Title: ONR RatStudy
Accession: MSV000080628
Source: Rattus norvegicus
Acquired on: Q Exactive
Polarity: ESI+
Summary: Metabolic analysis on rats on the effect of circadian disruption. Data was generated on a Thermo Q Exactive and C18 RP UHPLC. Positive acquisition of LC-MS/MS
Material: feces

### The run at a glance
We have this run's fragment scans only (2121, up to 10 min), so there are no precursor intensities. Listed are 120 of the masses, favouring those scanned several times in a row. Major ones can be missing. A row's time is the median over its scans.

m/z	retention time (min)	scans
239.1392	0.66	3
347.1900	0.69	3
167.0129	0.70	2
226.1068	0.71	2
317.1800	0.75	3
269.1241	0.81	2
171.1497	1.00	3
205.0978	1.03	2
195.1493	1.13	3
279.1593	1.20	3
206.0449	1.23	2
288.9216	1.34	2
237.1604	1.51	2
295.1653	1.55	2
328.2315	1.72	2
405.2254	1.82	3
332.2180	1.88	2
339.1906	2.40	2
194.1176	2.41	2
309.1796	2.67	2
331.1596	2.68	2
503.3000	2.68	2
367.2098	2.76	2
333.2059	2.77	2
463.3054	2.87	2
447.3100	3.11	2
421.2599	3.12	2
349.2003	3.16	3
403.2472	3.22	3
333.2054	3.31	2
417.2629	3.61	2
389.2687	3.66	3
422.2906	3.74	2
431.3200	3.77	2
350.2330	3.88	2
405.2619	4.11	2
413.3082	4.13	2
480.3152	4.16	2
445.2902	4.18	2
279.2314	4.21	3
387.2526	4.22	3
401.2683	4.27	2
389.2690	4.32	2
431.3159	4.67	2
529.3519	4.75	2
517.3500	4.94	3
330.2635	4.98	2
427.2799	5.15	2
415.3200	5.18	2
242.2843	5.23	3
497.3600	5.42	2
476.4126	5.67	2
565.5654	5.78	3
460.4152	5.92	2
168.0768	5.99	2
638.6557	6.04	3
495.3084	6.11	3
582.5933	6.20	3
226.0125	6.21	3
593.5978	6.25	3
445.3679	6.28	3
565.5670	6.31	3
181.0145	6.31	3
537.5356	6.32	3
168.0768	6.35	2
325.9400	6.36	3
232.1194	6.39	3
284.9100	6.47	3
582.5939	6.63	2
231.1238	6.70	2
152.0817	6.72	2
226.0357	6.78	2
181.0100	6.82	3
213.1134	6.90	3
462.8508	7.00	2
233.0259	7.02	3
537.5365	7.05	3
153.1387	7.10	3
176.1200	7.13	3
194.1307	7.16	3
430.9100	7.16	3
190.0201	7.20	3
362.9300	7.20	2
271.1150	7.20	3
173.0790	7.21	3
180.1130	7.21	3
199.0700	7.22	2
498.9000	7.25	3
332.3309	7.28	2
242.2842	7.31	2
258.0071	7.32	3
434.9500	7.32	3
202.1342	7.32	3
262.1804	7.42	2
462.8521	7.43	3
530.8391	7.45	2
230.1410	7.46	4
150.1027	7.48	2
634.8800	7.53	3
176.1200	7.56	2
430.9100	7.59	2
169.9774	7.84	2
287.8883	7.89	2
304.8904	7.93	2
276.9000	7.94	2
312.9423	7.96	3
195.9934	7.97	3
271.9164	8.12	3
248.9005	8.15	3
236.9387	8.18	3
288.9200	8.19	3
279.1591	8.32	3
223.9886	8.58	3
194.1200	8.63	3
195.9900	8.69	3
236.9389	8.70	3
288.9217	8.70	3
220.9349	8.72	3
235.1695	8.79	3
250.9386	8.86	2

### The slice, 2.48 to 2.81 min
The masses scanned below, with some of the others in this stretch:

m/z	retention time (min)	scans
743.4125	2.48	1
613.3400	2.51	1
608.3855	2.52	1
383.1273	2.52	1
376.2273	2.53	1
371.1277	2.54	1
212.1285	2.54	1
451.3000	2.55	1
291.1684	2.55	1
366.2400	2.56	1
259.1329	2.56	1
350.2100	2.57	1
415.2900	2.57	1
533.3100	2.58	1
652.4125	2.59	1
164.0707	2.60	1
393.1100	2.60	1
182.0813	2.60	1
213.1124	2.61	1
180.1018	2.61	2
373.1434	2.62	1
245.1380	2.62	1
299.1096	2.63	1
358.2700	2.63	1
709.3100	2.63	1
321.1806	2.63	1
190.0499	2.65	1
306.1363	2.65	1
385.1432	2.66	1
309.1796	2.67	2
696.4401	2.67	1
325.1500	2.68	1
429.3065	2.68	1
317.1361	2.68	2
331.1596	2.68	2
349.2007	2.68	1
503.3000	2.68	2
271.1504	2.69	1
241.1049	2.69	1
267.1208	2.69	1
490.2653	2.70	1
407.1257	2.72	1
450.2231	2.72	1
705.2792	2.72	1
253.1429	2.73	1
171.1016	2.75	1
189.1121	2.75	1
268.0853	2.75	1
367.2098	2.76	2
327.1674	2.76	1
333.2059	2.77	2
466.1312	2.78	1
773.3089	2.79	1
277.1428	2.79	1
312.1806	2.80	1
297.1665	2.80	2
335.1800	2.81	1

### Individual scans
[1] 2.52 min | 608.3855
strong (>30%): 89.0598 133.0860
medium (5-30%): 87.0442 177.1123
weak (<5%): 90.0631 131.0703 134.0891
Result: Formula C26H54O14, ion [M+NH4]+. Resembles HO-PEG13-OH (OCCOCCOCCOCCOCCOCCOCCOCCOCCOCCOCCOCCOCCO) but not peak for peak; possibly an isomer.
Peaks:
  177.1123: C8H17O4+
  133.0860: C6H13O3+
  89.0598: C4H9O2+
  87.0442: C4H7O2+

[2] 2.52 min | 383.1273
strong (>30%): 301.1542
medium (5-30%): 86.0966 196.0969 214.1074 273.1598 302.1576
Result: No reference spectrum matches. Ranked ion formulas (unconfirmed): C17H23N2O6S+, score 0.34. Small ions: 86.0966 C5H12N+.

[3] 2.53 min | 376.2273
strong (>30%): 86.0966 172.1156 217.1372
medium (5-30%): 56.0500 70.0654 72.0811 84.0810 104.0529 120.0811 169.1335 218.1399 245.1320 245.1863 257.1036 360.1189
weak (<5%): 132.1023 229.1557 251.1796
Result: C17H34N3O4S+; most likely C17H33N3O4S as [M+H]+. No structure assigned.
Peaks:
  251.1796: C11H27N2O2S+ (C6H7NO2 lost)
  245.1863: C12H25N2O3+ (C5H9NOS lost)
  245.1320: C11H21N2O2S+ (C6H13NO2 lost)
  229.1557: C11H21N2O3+ (C6H13NOS lost)
  217.1372: C10H21N2OS+ (C7H13NO3 lost)
  172.1156: C9H18NS+
  169.1335: C9H17N2O+
  132.1023: C6H14NO2+
  120.0811: C8H10N+
  104.0529: C4H10NS+
  86.0966: C5H12N+
  84.0810: C5H10N+
  72.0811: C4H10N+
  70.0654: C4H8N+
  56.0500: C3H6N+

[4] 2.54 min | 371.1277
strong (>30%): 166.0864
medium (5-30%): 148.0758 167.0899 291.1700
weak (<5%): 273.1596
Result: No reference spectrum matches. Ranked ion formulas (unconfirmed): C16H23N2O6S+, score 0.31. Mass differences fit SO3 to 291.1700.

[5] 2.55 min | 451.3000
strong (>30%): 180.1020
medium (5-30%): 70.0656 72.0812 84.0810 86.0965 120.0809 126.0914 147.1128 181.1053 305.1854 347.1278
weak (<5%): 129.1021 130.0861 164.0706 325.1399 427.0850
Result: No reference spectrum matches. No formula scored well. Small ions: 120.0809 C8H10N+, 86.0965 C5H12N+, 84.0810 C5H10N+, 72.0812 C4H10N+, 70.0656 C4H8N+.

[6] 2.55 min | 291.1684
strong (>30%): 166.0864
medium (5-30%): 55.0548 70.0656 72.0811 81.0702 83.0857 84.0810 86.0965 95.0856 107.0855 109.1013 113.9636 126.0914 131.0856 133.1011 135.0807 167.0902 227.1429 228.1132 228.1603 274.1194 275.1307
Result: Best ion formula, uncertain: C16H23N2O3+. This spectrum alone may not be enough to confirm it.
Peaks:
  166.0864: C9H12NO2+ (C7H11NO lost)
  135.0807: C9H11O+ (C7H12N2O2 lost)
  133.1011: C10H13+ (C6H10N2O3 lost)
  131.0856: C10H11+ (C6H12N2O3 lost)
  126.0914: C7H12NO+ (C9H11NO2 lost)
  109.1013: C8H13+ (C8H10N2O3 lost)
  107.0855: C8H11+ (C8H12N2O3 lost)
  95.0856: C7H11+ (C9H12N2O3 lost)
  86.0965: C5H12N+
  84.0810: C5H10N+
  83.0857: C6H11+
  81.0702: C6H9+
  72.0811: C4H10N+
  70.0656: C4H8N+
  55.0548: C4H7+

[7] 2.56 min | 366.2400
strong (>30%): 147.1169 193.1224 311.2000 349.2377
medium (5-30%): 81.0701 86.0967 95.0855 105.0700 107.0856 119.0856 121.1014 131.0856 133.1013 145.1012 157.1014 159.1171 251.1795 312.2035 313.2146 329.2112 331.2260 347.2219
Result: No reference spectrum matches. Ranked ion formulas (unconfirmed): C17H37NO5P+, score 0.10. Small ions: 159.1171 C12H15+, 157.1014 C12H13+, 147.1169 C11H15+, 145.1012 C11H13+, 133.1013 C10H13+, 131.0856 C10H11+, 121.1014 C9H13+, 119.0856 C9H11+, 107.0856 C8H11+, 105.0700 C8H9+, 95.0855 C7H11+, 86.0967 C5H12N+, 81.0701 C6H9+.

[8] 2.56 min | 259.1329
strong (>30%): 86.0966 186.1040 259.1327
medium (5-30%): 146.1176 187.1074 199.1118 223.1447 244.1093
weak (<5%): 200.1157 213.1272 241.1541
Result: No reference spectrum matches. No formula scored well. Mass differences fit C2H4O2 to 199.1118. Small ions: 86.0966 C5H12N+. Commonly read as 86.0966 (leucine or isoleucine immonium), though other structures fit.

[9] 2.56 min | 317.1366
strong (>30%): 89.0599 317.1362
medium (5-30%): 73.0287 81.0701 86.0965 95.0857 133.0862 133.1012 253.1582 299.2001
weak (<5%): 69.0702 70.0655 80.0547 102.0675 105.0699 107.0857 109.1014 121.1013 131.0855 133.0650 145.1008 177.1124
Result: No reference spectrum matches. No formula scored well. Small ions: 145.1008 C11H13+, 133.1012 C10H13+, 131.0855 C10H11+, 121.1013 C9H13+, 109.1014 C8H13+, 107.0857 C8H11+, 105.0699 C8H9+, 95.0857 C7H11+, 89.0599 C4H9O2+, 86.0965 C5H12N+, 81.0701 C6H9+, 73.0287 C3H5O2+, 70.0655 C4H8N+, 69.0702 C5H9+. Commonly read as 89.0599 (polyethylene glycol unit), 86.0965 (leucine or isoleucine immonium), though other structures fit.

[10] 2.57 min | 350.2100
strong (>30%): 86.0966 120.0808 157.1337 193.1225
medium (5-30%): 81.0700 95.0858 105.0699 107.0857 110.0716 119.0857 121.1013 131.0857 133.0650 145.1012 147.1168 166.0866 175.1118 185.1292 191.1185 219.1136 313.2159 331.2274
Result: C18H28N3O4+; most likely C18H27N3O4 as [M+H]+. No structure assigned.
Peaks:
  219.1136: C12H15N2O2+ (C6H13NO2 lost)
  193.1225: C12H17O2+ (C6H11N3O2 lost)
  191.1185: C11H15N2O+ (C7H13NO3 lost)
  185.1292: C9H17N2O2+ (C9H11NO2 lost)
  175.1118: C12H15O+ (C6H13N3O3 lost)
  166.0866: C9H12NO2+ (C9H16N2O2 lost)
  157.1337: C8H17N2O+ (C10H11NO3 lost)
  147.1168: C11H15+
  145.1012: C11H13+
  133.0650: C9H9O+
  131.0857: C10H11+
  121.1013: C9H13+
  120.0808: C8H10N+
  119.0857: C9H11+
  110.0716: C5H8N3+
  107.0857: C8H11+
  105.0699: C8H9+
  95.0858: C7H11+
  86.0966: C5H12N+
  81.0700: C6H9+

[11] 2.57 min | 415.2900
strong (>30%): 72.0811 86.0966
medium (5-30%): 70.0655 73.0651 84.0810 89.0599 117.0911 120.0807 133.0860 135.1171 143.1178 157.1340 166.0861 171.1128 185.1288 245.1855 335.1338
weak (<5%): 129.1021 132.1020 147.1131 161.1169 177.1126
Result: C20H39N4O5+; most likely C20H38N4O5 as [M+H]+. No structure assigned.
Peaks:
  245.1855: C12H25N2O3+ (C8H14N2O2 lost)
  185.1288: C9H17N2O2+
  171.1128: C8H15N2O2+
  166.0861: C9H12NO2+
  157.1340: C8H17N2O+
  143.1178: C7H15N2O+
  135.1171: C10H15+
  129.1021: C6H13N2O+
  120.0807: C8H10N+
  117.0911: C6H13O2+
  86.0966: C5H12N+
  84.0810: C5H10N+
  73.0651: C4H9O+
  72.0811: C4H10N+
  70.0655: C4H8N+

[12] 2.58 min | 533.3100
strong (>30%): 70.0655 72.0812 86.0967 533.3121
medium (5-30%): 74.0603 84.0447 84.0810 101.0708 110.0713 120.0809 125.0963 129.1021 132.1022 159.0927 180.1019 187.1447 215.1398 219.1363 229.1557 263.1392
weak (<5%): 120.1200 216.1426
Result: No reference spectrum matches. No formula scored well. Small ions: 120.0809 C8H10N+, 101.0708 C4H9N2O+, 86.0967 C5H12N+, 84.0810 C5H10N+, 84.0447 C4H6NO+, 74.0603 C3H8NO+, 72.0812 C4H10N+, 70.0655 C4H8N+. Commonly read as 120.0809 (phenylalanine immonium), 86.0967 (leucine or isoleucine immonium), 84.0810 (lysine or pipecolate immonium), though other structures fit.

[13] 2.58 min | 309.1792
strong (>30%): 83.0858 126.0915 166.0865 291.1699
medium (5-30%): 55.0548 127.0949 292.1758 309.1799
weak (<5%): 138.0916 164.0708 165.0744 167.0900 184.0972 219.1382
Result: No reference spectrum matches. Ranked ion formulas (unconfirmed): C16H25N2O4+, score 0.59. The first would be C16H24N2O4 as [M+H]+. Assuming C16H25N2O4+: fragments: 291.1699 C16H23N2O3+, 219.1382 C14H19O2+, 166.0865 C9H12NO2+, 164.0708 C9H10NO2+, 126.0915 C7H12NO+, 83.0858 C6H11+, 55.0548 C4H7+. Mass differences fit H2O to 291.1699.

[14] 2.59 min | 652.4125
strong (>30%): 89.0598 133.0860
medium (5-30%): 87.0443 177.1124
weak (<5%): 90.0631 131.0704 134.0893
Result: Tentative: HO-PEG14-OH (C28H58O15, [M+NH4]+), OCCOCCOCCOCCOCCOCCOCCOCCOCCOCCOCCOCCOCCOCCO, or a close isomer.
Peaks:
  177.1124: C8H17O4+
  133.0860: C6H13O3+
  131.0704: C6H11O3+
  89.0598: C4H9O2+
  87.0443: C4H7O2+

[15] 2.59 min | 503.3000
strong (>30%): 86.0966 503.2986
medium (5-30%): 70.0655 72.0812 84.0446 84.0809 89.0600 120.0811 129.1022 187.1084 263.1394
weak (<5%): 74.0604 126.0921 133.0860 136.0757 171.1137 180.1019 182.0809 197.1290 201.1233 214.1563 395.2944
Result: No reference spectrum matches. No formula scored well. Small ions: 126.0921 C7H12NO+, 120.0811 C8H10N+, 89.0600 C4H9O2+, 86.0966 C5H12N+, 84.0809 C5H10N+, 84.0446 C4H6NO+, 74.0604 C3H8NO+, 72.0812 C4H10N+, 70.0655 C4H8N+. Commonly read as 120.0811 (phenylalanine immonium), 89.0600 (polyethylene glycol unit), 86.0966 (leucine or isoleucine immonium), though other structures fit.

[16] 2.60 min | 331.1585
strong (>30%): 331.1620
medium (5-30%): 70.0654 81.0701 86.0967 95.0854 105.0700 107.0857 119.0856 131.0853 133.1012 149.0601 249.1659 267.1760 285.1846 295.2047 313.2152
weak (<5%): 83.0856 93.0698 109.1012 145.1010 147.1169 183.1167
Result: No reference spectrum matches. No formula scored well. Small ions: 147.1169 C11H15+, 145.1010 C11H13+, 133.1012 C10H13+, 131.0853 C10H11+, 119.0856 C9H11+, 109.1012 C8H13+, 107.0857 C8H11+, 105.0700 C8H9+, 95.0854 C7H11+, 93.0698 C7H9+, 86.0967 C5H12N+, 83.0856 C6H11+, 81.0701 C6H9+, 70.0654 C4H8N+. Commonly read as 86.0967 (leucine or isoleucine immonium), 70.0654 (proline immonium), though other structures fit.

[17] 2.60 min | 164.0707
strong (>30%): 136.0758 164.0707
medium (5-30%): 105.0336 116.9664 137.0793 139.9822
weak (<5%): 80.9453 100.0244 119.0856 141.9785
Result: Composition C9H10NO2+; not identified further. This scan alone may not settle the call.
Ranked candidates for C9H11NO3 [M+H-H2O]+:
  13% Tyrosine, NC(Cc1ccc(O)cc1)C(=O)O
  87% other
Peaks:
  164.0707: C9H10NO2+ precursor
  136.0758: C8H10NO+ (CO lost)
  105.0336: C7H5O+ (C2H5NO lost)

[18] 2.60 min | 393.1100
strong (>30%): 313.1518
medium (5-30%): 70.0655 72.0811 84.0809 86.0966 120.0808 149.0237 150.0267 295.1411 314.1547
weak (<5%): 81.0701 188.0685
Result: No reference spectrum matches. No formula scored well. Mass differences fit SO3 to 313.1518. Small ions: 120.0808 C8H10N+, 86.0966 C5H12N+, 84.0809 C5H10N+, 72.0811 C4H10N+, 70.0655 C4H8N+. Commonly read as 86.0966 (leucine or isoleucine immonium), though other structures fit.

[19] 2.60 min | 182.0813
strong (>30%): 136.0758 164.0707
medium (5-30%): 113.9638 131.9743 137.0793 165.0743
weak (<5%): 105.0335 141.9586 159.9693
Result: C9H12NO3+; most likely C9H11NO3 as [M+H]+. No structure assigned.
Peaks:
  164.0707: C9H10NO2+ (H2O lost)
  136.0758: C8H10NO+ (CH2O2 lost)

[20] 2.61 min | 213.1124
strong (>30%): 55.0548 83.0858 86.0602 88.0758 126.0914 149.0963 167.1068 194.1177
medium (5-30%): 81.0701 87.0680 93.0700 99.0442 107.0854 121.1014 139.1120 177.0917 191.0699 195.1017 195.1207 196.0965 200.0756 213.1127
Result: C11H17O4+; most likely C11H16O4 as [M+H]+. No structure assigned.

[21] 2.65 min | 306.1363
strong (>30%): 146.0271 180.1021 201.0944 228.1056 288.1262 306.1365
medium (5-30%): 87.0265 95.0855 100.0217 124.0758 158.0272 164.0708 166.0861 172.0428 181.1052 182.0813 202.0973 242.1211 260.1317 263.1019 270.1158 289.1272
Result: C13H24NO5S+; most likely C13H23NO5S as [M+H]+. No structure assigned.
Peaks:
  306.1365: C13H24NO5S+ precursor
  288.1262: C13H22NO4S+ (H2O lost)
  270.1158: C13H20NO3S+ (2 H2O lost)
  260.1317: C12H22NO3S+ (CH2O2 lost)
  242.1211: C12H20NO2S+ (CH2O2 + H2O lost)
  228.1056: C11H18NO2S+ (C2H6O3 lost)
  201.0944: C10H17O2S+ (C3H7NO3 lost)
  182.0813: C9H12NO3+
  180.1021: C10H14NO2+
  172.0428: C7H10NO2S+ (C6H14O3 lost)
  166.0861: C9H12NO2+
  164.0708: C9H10NO2+
  158.0272: C6H8NO2S+ (C7H16O3 lost)
  146.0271: C5H8NO2S+ (C8H16O3 lost)
  124.0758: C7H10NO+ (C6H14O4S lost)
  100.0217: C4H6NS+
  95.0855: C7H11+
  87.0265: C4H7S+

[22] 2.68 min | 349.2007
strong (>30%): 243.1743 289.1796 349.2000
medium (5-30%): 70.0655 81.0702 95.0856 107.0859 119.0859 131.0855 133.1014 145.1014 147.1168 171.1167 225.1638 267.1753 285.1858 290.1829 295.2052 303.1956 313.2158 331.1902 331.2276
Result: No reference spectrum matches. No formula scored well. Mass differences fit H2O to 331.1902, CH2O2 to 303.1956, C2H4O2 to 289.1796, CH2O2 + H2O to 285.1858. Small ions: 171.1167 C13H15+, 147.1168 C11H15+, 145.1014 C11H13+, 133.1014 C10H13+, 131.0855 C10H11+, 119.0859 C9H11+, 107.0859 C8H11+, 95.0856 C7H11+, 81.0702 C6H9+, 70.0655 C4H8N+. Commonly read as 70.0655 (proline immonium), though other structures fit.

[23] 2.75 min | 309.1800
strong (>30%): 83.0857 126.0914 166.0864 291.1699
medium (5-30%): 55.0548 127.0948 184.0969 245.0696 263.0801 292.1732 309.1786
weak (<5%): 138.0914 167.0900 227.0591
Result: Best ion formula, uncertain: C19H26NaO2+. Another ion of the same compound would help confirm this. Much of the strong signal is not assigned to this ion.

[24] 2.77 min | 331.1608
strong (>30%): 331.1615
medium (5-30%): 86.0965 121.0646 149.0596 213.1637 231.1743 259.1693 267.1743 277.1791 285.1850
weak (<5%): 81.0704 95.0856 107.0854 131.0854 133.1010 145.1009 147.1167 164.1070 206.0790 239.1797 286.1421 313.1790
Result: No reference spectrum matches. No formula scored well. Small ions: 147.1167 C11H15+, 145.1009 C11H13+, 133.1010 C10H13+, 131.0854 C10H11+, 107.0854 C8H11+, 95.0856 C7H11+, 86.0965 C5H12N+, 81.0704 C6H9+. Commonly read as 86.0965 (leucine or isoleucine immonium), though other structures fit.

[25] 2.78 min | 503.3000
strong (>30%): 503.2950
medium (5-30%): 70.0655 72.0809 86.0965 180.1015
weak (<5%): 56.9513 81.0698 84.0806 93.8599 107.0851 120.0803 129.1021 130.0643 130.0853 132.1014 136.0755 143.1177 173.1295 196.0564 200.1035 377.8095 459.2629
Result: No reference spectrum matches. No formula scored well. Small ions: 107.0851 C8H11+, 86.0965 C5H12N+, 84.0806 C5H10N+, 81.0698 C6H9+, 72.0809 C4H10N+, 70.0655 C4H8N+. Commonly read as 86.0965 (leucine or isoleucine immonium), 84.0806 (lysine or pipecolate immonium), 70.0655 (proline immonium), though other structures fit.

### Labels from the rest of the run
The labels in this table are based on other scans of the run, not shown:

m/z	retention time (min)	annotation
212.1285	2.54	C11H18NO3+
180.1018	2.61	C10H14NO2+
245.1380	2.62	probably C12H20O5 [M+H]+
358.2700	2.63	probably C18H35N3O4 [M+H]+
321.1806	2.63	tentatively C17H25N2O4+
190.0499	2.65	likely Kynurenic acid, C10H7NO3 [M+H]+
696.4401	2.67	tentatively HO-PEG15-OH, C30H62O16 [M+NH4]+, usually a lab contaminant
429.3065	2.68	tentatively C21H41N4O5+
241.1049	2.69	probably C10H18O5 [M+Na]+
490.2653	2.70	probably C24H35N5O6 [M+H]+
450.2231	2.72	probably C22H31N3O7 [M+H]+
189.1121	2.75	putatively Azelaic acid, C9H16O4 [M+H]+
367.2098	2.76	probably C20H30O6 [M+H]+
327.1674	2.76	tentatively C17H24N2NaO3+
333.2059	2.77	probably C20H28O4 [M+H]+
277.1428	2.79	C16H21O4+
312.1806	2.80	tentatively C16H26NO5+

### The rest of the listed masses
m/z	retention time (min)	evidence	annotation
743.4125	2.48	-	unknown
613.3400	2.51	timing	probably [M+Na]+ of the molecule that gives 608.3855 (tentatively HO-PEG13-OH or an isomer), usually a lab contaminant
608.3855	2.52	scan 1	tentatively HO-PEG13-OH or an isomer, C26H54O14 [M+NH4]+, usually a lab contaminant
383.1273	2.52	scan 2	unknown
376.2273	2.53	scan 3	probably C17H33N3O4S [M+H]+
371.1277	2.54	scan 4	unknown
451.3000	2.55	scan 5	unknown
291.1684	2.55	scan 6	tentatively C16H23N2O3+
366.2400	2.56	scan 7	unknown
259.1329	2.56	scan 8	unknown
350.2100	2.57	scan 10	probably C18H27N3O4 [M+H]+
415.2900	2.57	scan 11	probably C20H38N4O5 [M+H]+
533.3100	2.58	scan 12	unknown
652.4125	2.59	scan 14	tentatively HO-PEG14-OH or an isomer, C28H58O15 [M+NH4]+, usually a lab contaminant
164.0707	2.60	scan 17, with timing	probably [M+H-H2O]+ of the molecule that gives 182.0813 (C9H11NO3)
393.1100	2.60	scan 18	unknown
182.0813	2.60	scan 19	probably C9H11NO3 [M+H]+
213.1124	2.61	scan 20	probably C11H16O4 [M+H]+
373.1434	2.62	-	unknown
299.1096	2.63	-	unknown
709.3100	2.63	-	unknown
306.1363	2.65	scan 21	probably C13H23NO5S [M+H]+
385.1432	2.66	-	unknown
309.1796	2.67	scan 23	tentatively C19H26NaO2+ (the spectrum may be mixed)
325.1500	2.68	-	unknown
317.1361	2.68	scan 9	unknown
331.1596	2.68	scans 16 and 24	unknown
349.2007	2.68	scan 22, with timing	probably [M+H-H2O]+ of the molecule that gives 367.2098 (C20H30O6)
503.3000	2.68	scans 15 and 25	unknown
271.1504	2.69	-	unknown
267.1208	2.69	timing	probably [M+Na]+ of the molecule that gives 245.1380 (C12H20O5)
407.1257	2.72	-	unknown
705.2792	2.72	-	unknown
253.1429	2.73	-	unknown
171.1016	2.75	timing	probably [M+H-H2O]+ of the molecule that gives 189.1121 (putatively Azelaic acid)
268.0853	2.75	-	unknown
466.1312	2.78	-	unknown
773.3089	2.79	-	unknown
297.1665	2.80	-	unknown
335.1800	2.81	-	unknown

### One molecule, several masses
- At 2.52 min, 2 masses probably come from one molecule, tentatively HO-PEG13-OH or an isomer (C26H54O14), usually a lab contaminant: 608.3855 [M+NH4]+ and 613.3400 [M+Na]+.
- At 2.60 min, 2 masses probably come from one molecule, C9H11NO3: 182.0813 [M+H]+ and 164.0707 [M+H-H2O]+.
- At 2.62 min, 2 masses probably come from one molecule, C12H20O5: 245.1380 [M+H]+ and 267.1208 [M+Na]+.
- At 2.75 min, 2 masses probably come from one molecule, putatively Azelaic acid (C9H16O4): 189.1121 [M+H]+ and 171.1016 [M+H-H2O]+.
- At 2.76 min, 2 masses probably come from one molecule, C20H30O6: 367.2098 [M+H]+ and 349.2007 [M+H-H2O]+.